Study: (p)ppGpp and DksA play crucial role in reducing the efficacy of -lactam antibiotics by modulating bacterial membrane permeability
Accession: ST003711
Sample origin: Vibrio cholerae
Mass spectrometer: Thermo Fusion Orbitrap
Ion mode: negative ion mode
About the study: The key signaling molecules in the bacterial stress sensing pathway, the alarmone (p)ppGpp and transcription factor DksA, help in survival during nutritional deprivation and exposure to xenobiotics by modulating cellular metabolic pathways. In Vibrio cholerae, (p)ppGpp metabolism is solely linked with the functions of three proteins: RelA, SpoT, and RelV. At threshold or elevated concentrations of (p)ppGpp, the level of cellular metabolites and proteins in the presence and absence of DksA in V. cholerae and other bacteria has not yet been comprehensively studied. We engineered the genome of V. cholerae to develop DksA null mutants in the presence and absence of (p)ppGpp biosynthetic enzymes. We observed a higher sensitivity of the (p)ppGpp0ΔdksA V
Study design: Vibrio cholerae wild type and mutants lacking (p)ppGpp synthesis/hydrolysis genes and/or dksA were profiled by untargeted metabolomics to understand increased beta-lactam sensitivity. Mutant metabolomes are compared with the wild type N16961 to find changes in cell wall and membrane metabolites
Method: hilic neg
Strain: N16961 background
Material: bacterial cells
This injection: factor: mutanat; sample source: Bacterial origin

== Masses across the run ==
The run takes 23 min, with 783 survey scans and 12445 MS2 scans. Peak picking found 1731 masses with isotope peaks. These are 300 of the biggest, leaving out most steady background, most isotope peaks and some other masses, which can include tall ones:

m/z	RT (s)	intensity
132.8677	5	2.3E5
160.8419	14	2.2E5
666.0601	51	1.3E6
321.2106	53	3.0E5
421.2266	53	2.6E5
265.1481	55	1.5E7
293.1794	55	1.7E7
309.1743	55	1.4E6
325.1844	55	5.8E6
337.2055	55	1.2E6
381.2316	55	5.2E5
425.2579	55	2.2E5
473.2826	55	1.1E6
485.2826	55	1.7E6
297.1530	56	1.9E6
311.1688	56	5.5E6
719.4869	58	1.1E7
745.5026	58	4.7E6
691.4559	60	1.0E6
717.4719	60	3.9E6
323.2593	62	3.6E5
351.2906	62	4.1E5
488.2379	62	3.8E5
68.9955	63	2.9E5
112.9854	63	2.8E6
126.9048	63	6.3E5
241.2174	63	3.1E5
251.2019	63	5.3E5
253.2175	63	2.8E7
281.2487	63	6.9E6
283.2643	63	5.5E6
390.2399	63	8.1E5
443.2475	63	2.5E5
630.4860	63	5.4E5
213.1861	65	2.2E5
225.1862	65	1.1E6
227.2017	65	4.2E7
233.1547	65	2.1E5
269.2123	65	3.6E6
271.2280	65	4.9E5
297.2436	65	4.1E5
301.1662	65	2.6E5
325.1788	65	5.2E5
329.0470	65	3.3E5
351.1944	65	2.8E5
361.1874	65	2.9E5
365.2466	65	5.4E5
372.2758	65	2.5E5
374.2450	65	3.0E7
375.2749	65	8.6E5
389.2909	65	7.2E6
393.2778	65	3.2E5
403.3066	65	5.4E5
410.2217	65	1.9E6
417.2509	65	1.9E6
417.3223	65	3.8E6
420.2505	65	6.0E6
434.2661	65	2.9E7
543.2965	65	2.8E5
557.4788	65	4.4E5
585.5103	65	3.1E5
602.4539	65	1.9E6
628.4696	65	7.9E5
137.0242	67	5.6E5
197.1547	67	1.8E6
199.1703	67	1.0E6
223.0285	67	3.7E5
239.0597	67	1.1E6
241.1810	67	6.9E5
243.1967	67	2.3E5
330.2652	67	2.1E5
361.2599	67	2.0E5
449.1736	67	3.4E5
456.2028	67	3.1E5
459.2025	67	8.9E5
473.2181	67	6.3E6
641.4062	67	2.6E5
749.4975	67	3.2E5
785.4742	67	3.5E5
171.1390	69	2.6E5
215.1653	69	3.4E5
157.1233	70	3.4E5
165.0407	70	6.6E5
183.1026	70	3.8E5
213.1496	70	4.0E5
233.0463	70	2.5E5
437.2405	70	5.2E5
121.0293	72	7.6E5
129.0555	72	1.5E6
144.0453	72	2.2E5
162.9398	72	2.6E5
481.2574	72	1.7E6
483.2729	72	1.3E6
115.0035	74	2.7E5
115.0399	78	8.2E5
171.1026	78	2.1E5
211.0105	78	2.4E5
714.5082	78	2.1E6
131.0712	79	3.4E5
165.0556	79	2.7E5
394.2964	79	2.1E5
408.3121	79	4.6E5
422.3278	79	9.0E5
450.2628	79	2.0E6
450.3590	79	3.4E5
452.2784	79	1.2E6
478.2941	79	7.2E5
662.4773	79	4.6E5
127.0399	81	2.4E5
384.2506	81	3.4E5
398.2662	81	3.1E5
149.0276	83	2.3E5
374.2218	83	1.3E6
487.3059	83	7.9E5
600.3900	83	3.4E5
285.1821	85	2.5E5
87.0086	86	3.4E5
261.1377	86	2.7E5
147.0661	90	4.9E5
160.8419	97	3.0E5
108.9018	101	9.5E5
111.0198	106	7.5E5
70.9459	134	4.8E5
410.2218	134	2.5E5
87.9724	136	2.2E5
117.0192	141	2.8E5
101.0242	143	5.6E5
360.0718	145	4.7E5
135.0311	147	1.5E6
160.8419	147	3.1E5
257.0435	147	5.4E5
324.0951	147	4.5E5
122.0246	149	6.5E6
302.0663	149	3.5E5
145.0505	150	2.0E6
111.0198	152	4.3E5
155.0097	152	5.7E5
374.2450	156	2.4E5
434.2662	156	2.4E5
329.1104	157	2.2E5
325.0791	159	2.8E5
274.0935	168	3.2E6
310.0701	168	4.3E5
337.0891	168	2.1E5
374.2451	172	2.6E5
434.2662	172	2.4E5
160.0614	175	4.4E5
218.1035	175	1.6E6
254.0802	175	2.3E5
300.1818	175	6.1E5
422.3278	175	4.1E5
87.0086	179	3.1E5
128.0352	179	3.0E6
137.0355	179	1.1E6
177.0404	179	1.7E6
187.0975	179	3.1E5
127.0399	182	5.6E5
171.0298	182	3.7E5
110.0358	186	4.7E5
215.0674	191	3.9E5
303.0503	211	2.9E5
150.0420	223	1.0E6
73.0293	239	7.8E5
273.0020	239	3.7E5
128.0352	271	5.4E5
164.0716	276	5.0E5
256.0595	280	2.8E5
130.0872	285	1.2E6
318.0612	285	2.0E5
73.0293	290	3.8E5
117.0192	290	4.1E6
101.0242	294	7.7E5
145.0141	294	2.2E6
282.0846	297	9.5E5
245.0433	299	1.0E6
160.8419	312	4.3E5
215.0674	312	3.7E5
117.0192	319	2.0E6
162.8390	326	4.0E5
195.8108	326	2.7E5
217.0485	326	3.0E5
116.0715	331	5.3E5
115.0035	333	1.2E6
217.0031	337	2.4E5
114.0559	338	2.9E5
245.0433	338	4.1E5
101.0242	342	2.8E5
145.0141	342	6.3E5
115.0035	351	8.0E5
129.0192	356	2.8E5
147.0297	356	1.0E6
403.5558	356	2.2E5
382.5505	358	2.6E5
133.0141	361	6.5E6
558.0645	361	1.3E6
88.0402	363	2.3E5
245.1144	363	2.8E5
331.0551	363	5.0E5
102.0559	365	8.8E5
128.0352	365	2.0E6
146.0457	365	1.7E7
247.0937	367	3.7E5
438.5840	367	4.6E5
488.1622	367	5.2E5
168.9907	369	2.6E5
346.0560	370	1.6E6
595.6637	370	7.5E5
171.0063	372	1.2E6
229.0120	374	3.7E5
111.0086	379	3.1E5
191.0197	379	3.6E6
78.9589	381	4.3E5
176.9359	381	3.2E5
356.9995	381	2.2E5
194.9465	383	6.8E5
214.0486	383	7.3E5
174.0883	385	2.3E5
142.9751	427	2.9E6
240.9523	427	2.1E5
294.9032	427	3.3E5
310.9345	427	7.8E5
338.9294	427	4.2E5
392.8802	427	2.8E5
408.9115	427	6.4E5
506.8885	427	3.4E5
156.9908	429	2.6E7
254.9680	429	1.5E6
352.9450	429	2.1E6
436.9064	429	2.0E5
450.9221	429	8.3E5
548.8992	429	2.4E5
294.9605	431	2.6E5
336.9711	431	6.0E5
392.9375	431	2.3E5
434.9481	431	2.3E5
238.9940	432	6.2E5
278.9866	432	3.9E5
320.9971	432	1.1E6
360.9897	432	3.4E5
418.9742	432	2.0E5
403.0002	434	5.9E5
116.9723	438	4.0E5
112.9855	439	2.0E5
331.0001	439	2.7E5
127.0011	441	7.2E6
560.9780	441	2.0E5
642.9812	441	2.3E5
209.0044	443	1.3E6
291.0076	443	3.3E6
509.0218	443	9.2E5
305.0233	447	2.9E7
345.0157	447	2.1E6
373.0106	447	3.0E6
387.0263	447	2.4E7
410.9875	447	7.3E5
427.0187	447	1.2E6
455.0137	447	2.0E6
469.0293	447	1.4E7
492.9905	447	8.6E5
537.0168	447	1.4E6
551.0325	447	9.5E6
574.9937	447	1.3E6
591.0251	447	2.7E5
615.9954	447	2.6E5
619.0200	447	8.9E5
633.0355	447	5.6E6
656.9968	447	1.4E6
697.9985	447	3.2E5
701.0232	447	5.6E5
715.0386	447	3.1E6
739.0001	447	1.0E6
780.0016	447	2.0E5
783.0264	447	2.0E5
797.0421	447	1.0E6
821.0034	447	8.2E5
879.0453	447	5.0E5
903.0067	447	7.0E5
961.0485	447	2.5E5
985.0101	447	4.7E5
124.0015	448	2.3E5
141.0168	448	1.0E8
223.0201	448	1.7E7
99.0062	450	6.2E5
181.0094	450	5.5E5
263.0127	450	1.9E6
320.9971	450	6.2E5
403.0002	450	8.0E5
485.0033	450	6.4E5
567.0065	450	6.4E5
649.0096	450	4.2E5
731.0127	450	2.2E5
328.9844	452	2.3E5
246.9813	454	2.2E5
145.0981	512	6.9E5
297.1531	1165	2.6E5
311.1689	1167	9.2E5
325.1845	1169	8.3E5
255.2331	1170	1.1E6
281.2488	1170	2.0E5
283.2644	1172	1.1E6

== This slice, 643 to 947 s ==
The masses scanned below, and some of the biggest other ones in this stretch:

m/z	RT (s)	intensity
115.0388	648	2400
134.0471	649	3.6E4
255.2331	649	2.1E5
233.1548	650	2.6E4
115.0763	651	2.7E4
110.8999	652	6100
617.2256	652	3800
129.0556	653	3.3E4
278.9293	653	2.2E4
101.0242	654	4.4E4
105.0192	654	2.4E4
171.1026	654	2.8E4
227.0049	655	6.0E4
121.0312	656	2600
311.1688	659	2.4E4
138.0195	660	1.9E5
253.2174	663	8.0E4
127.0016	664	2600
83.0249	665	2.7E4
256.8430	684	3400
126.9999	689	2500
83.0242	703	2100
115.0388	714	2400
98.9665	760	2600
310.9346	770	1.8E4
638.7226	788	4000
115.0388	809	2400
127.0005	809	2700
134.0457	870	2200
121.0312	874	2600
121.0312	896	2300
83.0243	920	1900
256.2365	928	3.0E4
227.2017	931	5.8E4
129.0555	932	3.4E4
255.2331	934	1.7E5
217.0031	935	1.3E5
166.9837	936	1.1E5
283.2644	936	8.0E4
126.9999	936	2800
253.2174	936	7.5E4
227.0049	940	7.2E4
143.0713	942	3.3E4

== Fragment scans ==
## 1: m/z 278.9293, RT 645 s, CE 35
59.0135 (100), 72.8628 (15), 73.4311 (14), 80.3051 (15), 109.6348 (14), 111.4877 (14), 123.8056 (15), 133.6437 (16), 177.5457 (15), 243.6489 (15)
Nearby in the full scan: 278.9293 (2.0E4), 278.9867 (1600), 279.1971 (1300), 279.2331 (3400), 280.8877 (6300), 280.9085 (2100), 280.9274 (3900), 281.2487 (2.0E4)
Probably not a sample metabolite as such: salt cluster ion, C4H6O8ClNaK-. This scan alone may not settle the call. Confidence 0.94.

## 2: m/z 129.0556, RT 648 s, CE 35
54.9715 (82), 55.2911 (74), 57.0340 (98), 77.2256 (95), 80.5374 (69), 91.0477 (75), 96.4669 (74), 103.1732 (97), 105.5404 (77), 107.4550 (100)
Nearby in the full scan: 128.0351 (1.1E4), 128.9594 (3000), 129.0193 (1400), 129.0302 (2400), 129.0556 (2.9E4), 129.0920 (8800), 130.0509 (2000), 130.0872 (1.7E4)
Ion formula probably C6H9O3-. Some main peaks are unassigned, so the spectrum may be mixed.

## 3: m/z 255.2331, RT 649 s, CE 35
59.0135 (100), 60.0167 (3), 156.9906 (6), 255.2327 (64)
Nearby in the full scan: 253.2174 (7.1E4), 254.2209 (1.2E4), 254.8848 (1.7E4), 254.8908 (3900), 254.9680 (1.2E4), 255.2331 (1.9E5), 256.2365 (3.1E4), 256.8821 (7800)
Composition C16H31O2-; not identified further. This scan alone may not settle the call. Confidence 0.98.
Structure candidates for C16H32O2 [M-H]-, most likely first:
Tetradecyl acetate, CCCCCCCCCCCCCCOC(C)=O: 0.22
tetradecan-2-yl acetate, CCCCCCCCCCCCC(C)OC(C)=O: 0.04
tetradecan-6-yl acetate, CCCCCCCCC(CCCCC)OC(C)=O: 0.03
none of these: 0.71
Peaks:
255.2327 C16H31O2- precursor
59.0135 C2H3O2-

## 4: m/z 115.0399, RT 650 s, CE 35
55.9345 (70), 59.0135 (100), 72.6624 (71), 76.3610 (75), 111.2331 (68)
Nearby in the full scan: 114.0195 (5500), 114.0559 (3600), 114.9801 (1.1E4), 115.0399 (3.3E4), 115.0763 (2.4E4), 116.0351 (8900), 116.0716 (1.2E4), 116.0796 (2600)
Ion formula probably C5H7O3-. This scan alone may not settle the call. Some main peaks are unassigned, so the spectrum may be mixed. The spectrum may be mixed.

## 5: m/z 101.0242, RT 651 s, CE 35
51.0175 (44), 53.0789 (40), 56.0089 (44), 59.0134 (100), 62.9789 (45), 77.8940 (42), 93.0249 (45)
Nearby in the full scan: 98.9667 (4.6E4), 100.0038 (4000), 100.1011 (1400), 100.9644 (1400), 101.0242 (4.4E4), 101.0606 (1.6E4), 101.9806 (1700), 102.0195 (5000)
Composition C4H5O3-; not identified further. This scan alone may not settle the call. Some main peaks are unassigned, so the spectrum may be mixed.

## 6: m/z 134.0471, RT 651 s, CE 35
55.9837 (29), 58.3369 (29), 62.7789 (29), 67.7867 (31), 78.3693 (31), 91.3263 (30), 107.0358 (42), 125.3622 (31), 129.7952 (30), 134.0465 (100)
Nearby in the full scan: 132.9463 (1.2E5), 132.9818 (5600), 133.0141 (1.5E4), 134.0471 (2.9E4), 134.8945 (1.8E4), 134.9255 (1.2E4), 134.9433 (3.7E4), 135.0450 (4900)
Composition C5H4N5-; not identified further. This scan alone may not settle the call. Some main peaks are unassigned, so the spectrum may be mixed.

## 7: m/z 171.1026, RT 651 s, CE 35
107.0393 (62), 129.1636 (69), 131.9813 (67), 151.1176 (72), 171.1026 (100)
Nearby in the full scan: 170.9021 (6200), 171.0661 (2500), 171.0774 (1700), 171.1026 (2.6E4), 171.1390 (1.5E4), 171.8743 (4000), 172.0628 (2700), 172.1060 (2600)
Ion formula probably C9H15O3-. This scan alone may not settle the call. Some main peaks are unassigned, so the spectrum may be mixed.

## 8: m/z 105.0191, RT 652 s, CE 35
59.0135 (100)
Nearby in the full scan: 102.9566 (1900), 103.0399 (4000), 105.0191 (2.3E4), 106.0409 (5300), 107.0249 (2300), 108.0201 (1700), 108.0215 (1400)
Composition C3H5O4-; not identified further. This scan alone may not settle the call. Confidence 0.98.
Peaks:
59.0135 C2H3O2- loss of CH2O2

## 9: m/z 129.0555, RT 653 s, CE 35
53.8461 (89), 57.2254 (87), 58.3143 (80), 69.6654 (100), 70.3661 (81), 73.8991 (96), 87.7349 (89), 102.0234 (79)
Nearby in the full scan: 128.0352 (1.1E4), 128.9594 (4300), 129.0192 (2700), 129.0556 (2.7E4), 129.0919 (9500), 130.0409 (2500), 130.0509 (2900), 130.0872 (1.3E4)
Ion formula probably C6H9O3-. This scan alone may not settle the call. Some main peaks are unassigned, so the spectrum may be mixed.

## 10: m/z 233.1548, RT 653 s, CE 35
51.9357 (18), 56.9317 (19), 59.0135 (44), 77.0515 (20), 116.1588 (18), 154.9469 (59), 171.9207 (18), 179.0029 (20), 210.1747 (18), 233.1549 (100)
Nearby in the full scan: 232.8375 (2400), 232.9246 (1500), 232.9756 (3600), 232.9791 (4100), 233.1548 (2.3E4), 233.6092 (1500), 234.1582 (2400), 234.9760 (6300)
Ion formula probably C15H21O2-. This scan alone may not settle the call. Some main peaks are unassigned, so the spectrum may be mixed.

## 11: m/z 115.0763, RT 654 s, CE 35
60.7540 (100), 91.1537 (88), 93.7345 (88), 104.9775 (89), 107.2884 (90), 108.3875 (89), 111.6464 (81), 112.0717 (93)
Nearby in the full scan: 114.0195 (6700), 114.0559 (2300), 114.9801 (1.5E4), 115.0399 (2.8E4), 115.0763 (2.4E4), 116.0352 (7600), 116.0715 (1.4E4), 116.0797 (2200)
Ion formula probably C6H11O2-. This scan alone may not settle the call. Some main peaks are unassigned, so the spectrum may be mixed. The spectrum may be mixed.

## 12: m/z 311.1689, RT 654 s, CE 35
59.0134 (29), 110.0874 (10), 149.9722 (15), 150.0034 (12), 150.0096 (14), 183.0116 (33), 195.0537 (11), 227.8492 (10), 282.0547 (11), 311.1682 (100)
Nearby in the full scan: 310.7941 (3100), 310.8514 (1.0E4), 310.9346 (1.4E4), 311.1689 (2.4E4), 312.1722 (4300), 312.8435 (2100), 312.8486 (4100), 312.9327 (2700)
Ion formula probably C17H27O3S-. This scan alone may not settle the call. The spectrum may be mixed.

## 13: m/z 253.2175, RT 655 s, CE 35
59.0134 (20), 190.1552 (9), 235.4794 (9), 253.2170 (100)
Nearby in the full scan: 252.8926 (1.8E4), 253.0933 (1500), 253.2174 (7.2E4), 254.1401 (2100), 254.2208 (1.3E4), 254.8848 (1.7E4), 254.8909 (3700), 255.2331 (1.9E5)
Ion formula probably C16H29O2-. This scan alone may not settle the call. Confidence 0.88.
Peaks:
253.2170 C16H29O2- precursor
59.0134 C2H3O2-

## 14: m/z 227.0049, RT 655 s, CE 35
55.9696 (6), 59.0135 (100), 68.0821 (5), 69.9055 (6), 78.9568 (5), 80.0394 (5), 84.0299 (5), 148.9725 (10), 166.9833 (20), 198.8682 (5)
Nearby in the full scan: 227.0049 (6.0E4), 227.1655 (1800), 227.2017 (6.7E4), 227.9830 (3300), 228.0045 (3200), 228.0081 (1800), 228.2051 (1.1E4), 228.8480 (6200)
Formula candidates: C6H11O5S2- 0.15. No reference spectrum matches. The spectrum may be mixed.

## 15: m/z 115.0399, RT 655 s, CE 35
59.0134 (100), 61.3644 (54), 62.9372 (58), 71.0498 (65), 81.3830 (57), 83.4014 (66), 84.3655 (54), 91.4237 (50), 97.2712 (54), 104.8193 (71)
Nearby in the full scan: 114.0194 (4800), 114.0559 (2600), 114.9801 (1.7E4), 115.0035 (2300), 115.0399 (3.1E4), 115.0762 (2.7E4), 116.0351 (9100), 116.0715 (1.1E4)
Ion formula probably C5H7O3-. Some main peaks are unassigned, so the spectrum may be mixed. The spectrum may be mixed.

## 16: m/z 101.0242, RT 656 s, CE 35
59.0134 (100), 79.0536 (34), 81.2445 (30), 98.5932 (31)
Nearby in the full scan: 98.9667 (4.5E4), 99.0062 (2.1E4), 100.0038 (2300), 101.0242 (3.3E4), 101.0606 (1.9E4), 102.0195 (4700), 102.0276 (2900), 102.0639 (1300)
Composition C4H5O3-; not identified further. This scan alone may not settle the call. Confidence 0.98.
Peaks:
59.0134 C2H3O2- loss of C2H2O

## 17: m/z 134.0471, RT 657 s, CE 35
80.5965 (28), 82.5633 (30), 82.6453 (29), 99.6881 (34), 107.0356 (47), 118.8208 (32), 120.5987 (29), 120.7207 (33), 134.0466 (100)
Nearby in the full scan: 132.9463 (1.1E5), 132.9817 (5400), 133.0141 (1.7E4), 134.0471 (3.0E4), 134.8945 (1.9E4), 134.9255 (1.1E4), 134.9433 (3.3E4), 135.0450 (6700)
Composition C5H4N5-; not identified further. This scan alone may not settle the call. Some main peaks are unassigned, so the spectrum may be mixed.

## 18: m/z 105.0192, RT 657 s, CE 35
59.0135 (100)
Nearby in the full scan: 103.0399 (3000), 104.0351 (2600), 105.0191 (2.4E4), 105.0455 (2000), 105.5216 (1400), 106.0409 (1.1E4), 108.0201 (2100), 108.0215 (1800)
Composition C3H5O4-; not identified further. This scan alone may not settle the call. Confidence 0.98.
Peaks:
59.0135 C2H3O2- loss of CH2O2

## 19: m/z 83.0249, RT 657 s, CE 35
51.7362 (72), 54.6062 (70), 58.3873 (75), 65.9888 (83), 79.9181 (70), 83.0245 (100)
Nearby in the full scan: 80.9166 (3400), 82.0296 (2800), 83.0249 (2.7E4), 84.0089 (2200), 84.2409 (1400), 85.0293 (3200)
Ion formula probably C3H3N2O-. This scan alone may not settle the call. Some main peaks are unassigned, so the spectrum may be mixed.

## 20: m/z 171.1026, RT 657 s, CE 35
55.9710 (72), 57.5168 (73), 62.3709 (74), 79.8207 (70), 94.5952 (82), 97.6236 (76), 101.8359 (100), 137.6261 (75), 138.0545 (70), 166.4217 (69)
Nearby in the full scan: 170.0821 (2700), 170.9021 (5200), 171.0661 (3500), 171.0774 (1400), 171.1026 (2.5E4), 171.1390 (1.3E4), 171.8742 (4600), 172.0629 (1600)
Ion formula probably C9H15O3-. This scan alone may not settle the call. Some main peaks are unassigned, so the spectrum may be mixed.

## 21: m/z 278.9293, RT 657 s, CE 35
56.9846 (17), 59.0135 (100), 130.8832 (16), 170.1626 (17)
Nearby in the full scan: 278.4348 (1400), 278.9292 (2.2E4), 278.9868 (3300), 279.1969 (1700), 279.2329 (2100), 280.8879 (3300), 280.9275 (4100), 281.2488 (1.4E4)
Probably not a sample metabolite as such: salt cluster ion, C4H6O8ClNaK-. This scan alone may not settle the call. Confidence 0.93.

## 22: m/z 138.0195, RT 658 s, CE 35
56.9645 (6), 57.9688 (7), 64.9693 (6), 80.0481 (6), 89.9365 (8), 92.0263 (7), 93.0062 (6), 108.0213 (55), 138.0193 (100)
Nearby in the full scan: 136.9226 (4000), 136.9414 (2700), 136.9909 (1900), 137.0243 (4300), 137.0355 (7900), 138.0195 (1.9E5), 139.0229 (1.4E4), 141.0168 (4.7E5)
Tentatively 4-Nitrophenol, O=[N+]([O-])c1ccc(O)cc1 (C6H5NO3, [M-H]-).

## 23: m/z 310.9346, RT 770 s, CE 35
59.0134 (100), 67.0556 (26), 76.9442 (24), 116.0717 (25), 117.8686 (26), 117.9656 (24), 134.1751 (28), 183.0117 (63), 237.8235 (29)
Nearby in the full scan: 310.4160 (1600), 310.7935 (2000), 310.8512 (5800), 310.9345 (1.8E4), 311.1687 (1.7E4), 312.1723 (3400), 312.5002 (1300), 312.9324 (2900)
Formula: undetermined. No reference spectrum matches. The spectrum may be mixed.

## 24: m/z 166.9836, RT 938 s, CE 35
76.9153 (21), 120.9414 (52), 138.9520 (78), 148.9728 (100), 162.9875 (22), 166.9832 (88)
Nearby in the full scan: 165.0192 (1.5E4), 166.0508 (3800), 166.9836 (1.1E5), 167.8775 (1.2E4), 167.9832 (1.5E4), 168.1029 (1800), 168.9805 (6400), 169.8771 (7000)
Reads as inorganic or metal-containing ion. Confidence 0.65.

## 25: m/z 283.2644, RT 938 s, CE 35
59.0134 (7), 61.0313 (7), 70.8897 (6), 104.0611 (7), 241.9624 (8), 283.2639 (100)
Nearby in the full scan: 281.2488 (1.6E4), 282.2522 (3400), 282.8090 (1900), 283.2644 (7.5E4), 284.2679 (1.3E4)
Ion formula probably C18H35O2-.

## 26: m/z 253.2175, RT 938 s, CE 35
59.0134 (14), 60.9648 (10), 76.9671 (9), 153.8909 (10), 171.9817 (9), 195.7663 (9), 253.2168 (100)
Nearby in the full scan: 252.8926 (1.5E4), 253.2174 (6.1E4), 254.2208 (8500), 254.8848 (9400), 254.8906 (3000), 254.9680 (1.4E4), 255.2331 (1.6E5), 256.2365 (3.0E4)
Ion formula probably C16H29O2-.

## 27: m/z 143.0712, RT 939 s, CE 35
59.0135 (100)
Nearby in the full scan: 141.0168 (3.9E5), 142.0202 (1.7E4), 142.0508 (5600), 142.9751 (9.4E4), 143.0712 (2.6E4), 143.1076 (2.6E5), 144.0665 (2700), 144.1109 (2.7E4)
Ion C7H11O3-, likely [M-H]- of C7H12O3; structure open. Confidence 0.89. The spectrum may be mixed.
Peaks:
59.0135 C2H3O2- loss of C5H8O

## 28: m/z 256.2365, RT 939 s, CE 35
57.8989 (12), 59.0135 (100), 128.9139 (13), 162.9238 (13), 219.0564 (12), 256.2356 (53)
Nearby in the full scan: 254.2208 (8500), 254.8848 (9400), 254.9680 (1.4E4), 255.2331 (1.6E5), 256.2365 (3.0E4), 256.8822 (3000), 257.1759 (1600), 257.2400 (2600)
Composition C16H31O2-; not identified further. The selected precursor is its M+1 isotope peak. Confidence 0.98.

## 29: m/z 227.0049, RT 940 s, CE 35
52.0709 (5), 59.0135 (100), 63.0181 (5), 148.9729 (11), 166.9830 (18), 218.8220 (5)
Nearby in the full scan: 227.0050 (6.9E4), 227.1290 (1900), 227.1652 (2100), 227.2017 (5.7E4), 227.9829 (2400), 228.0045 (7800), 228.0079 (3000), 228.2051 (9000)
Neutral losses: C2H4O2 to 166.9830. Formula candidates: C6H11O5S2- 0.11. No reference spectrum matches.

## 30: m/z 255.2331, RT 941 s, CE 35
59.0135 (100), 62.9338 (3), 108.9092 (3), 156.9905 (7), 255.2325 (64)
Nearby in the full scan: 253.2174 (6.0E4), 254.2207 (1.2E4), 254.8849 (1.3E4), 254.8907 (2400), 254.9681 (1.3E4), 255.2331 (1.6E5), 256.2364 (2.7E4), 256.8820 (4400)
[M-H]- of C16H32O2; a weak lead is Palmitic acid, CCCCCCCCCCCCCCCC(=O)O or something close to it. Confidence 0.53.
Structure candidates for C16H32O2 [M-H]-, most likely first:
Palmitic acid, CCCCCCCCCCCCCCCC(=O)O: 0.26
none of these: 0.74
Peaks:
255.2325 C16H31O2- precursor
59.0135 C2H3O2-

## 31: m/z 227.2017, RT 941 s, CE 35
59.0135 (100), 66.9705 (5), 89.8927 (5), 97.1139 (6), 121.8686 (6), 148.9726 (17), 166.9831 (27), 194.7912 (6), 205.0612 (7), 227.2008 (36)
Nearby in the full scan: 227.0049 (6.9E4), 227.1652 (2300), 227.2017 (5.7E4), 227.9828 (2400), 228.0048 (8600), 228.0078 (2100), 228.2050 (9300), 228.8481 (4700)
Ion C14H27O2-, likely [M-H]- of C14H28O2; structure open. This scan alone may not settle the call. Confidence 0.72. The spectrum may be mixed.
Structure candidates for C14H28O2 [M-H]-, most likely first:
Dodecyl acetate, CCCCCCCCCCCCOC(C)=O: 0.22
none of these: 0.78
Peaks:
227.2008 C14H27O2- precursor
59.0135 C2H3O2-

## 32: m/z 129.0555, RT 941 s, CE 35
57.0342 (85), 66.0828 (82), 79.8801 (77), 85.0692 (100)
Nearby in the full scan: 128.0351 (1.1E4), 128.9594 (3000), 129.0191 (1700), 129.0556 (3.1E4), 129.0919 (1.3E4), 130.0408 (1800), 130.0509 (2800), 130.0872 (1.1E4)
Composition C6H9O3-; not identified further. This scan alone may not settle the call.

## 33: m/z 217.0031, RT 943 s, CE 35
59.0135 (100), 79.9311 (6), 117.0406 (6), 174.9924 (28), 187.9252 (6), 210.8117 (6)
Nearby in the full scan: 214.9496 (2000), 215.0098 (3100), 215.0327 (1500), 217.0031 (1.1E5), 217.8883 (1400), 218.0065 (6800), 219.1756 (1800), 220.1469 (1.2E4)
Neutral losses: C2H2O to 174.9924. Formula candidates: C4H11O6P2- 0.11. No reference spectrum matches.

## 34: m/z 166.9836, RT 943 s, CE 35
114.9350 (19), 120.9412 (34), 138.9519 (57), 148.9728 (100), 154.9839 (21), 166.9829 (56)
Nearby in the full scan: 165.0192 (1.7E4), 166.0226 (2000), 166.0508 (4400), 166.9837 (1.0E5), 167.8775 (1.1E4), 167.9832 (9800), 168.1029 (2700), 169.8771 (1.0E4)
Reads as inorganic or metal-containing ion. Confidence 0.65.

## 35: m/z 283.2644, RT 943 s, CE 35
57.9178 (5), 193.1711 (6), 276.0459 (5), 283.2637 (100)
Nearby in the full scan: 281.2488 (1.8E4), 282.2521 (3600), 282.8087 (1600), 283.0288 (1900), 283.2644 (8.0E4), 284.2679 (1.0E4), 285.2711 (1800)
Ion formula probably C18H35O2-. This scan alone may not settle the call.

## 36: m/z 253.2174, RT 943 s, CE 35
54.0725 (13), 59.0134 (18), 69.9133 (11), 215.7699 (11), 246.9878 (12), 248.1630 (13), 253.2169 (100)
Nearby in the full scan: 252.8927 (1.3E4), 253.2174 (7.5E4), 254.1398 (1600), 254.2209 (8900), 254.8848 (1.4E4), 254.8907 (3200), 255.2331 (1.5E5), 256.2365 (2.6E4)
Ion formula probably C16H29O2-.

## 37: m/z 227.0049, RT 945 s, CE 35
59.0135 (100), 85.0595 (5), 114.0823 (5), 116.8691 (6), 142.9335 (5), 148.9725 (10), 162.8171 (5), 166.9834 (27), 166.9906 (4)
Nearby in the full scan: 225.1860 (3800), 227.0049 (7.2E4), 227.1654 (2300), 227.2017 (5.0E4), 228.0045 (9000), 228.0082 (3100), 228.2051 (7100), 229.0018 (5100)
Neutral losses: C2H4O2 to 166.9834. Formula candidates: C6H11O5S2- 0.14. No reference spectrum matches.

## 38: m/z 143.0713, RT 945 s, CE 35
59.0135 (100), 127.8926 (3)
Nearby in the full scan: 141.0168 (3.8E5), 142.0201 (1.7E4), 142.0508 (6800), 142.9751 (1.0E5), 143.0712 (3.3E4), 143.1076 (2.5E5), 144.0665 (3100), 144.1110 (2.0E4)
Ion C7H11O3-, likely [M-H]- of C7H12O3; structure open. Confidence 0.85. The spectrum may be mixed.
Peaks:
59.0135 C2H3O2- loss of C5H8O

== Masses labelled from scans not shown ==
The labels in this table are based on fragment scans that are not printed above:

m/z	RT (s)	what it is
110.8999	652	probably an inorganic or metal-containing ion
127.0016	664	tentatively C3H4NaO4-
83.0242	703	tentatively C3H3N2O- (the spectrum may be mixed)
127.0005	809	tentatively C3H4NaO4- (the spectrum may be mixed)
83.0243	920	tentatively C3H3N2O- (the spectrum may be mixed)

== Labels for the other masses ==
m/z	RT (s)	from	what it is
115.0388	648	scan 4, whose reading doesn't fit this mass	unknown
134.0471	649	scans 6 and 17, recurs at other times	probably C5H4N5- (the spectrum may be mixed) (perhaps background, or a peak's tail)
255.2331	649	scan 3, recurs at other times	probably C16H31O2- (perhaps background, or a peak's tail)
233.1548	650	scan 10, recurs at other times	tentatively C15H21O2- (the spectrum may be mixed) (perhaps background, or a peak's tail)
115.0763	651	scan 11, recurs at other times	tentatively C6H11O2- (the spectrum may be mixed) (perhaps background, or a peak's tail)
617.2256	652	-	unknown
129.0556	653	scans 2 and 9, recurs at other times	tentatively C6H9O3- (the spectrum may be mixed) (perhaps background, or a peak's tail)
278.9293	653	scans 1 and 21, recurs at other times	probably a salt cluster ion (perhaps background, or a peak's tail)
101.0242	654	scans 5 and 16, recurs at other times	probably C4H5O3- (the spectrum may be mixed) (perhaps background, or a peak's tail)
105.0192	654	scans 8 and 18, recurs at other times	probably C3H5O4- (perhaps background, or a peak's tail)
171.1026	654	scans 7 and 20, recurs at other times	tentatively C9H15O3- (the spectrum may be mixed) (perhaps background, or a peak's tail)
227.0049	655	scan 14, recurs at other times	unknown (perhaps background, or a peak's tail)
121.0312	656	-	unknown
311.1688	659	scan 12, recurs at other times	tentatively C17H27O3S- (the spectrum may be mixed) (perhaps background, or a peak's tail)
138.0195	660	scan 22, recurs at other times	tentatively 4-Nitrophenol, C6H5NO3 [M-H]-, usually a lab contaminant (perhaps background, or a peak's tail)
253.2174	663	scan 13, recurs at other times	tentatively C16H29O2- (perhaps background, or a peak's tail)
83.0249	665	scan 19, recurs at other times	tentatively C3H3N2O- (the spectrum may be mixed) (perhaps background, or a peak's tail)
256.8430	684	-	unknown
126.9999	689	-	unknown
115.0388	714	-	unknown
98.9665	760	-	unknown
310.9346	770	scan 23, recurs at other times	unknown (perhaps background, or a peak's tail)
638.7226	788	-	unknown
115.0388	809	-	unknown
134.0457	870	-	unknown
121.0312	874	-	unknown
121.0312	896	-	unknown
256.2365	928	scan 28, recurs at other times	perhaps an isotope peak of C16H31O2- (perhaps background, or a peak's tail)
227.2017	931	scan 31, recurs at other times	probably C14H28O2 [M-H]- (the spectrum may be mixed) (perhaps background, or a peak's tail)
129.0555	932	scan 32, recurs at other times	probably C6H9O3- (perhaps background, or a peak's tail)
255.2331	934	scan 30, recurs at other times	tentatively Palmitic acid or an isomer, C16H32O2 [M-H]- (perhaps background, or a peak's tail)
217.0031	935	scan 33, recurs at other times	unknown (perhaps background, or a peak's tail)
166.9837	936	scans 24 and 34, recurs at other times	probably an inorganic or metal-containing ion (perhaps background, or a peak's tail)
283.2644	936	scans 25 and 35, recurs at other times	tentatively C18H35O2- (perhaps background, or a peak's tail)
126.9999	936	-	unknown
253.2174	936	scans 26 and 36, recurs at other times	tentatively C16H29O2- (perhaps background, or a peak's tail)
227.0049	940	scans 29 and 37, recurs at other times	unknown (perhaps background, or a peak's tail)
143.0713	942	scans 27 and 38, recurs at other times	probably C7H12O3 [M-H]- (the spectrum may be mixed) (perhaps background, or a peak's tail)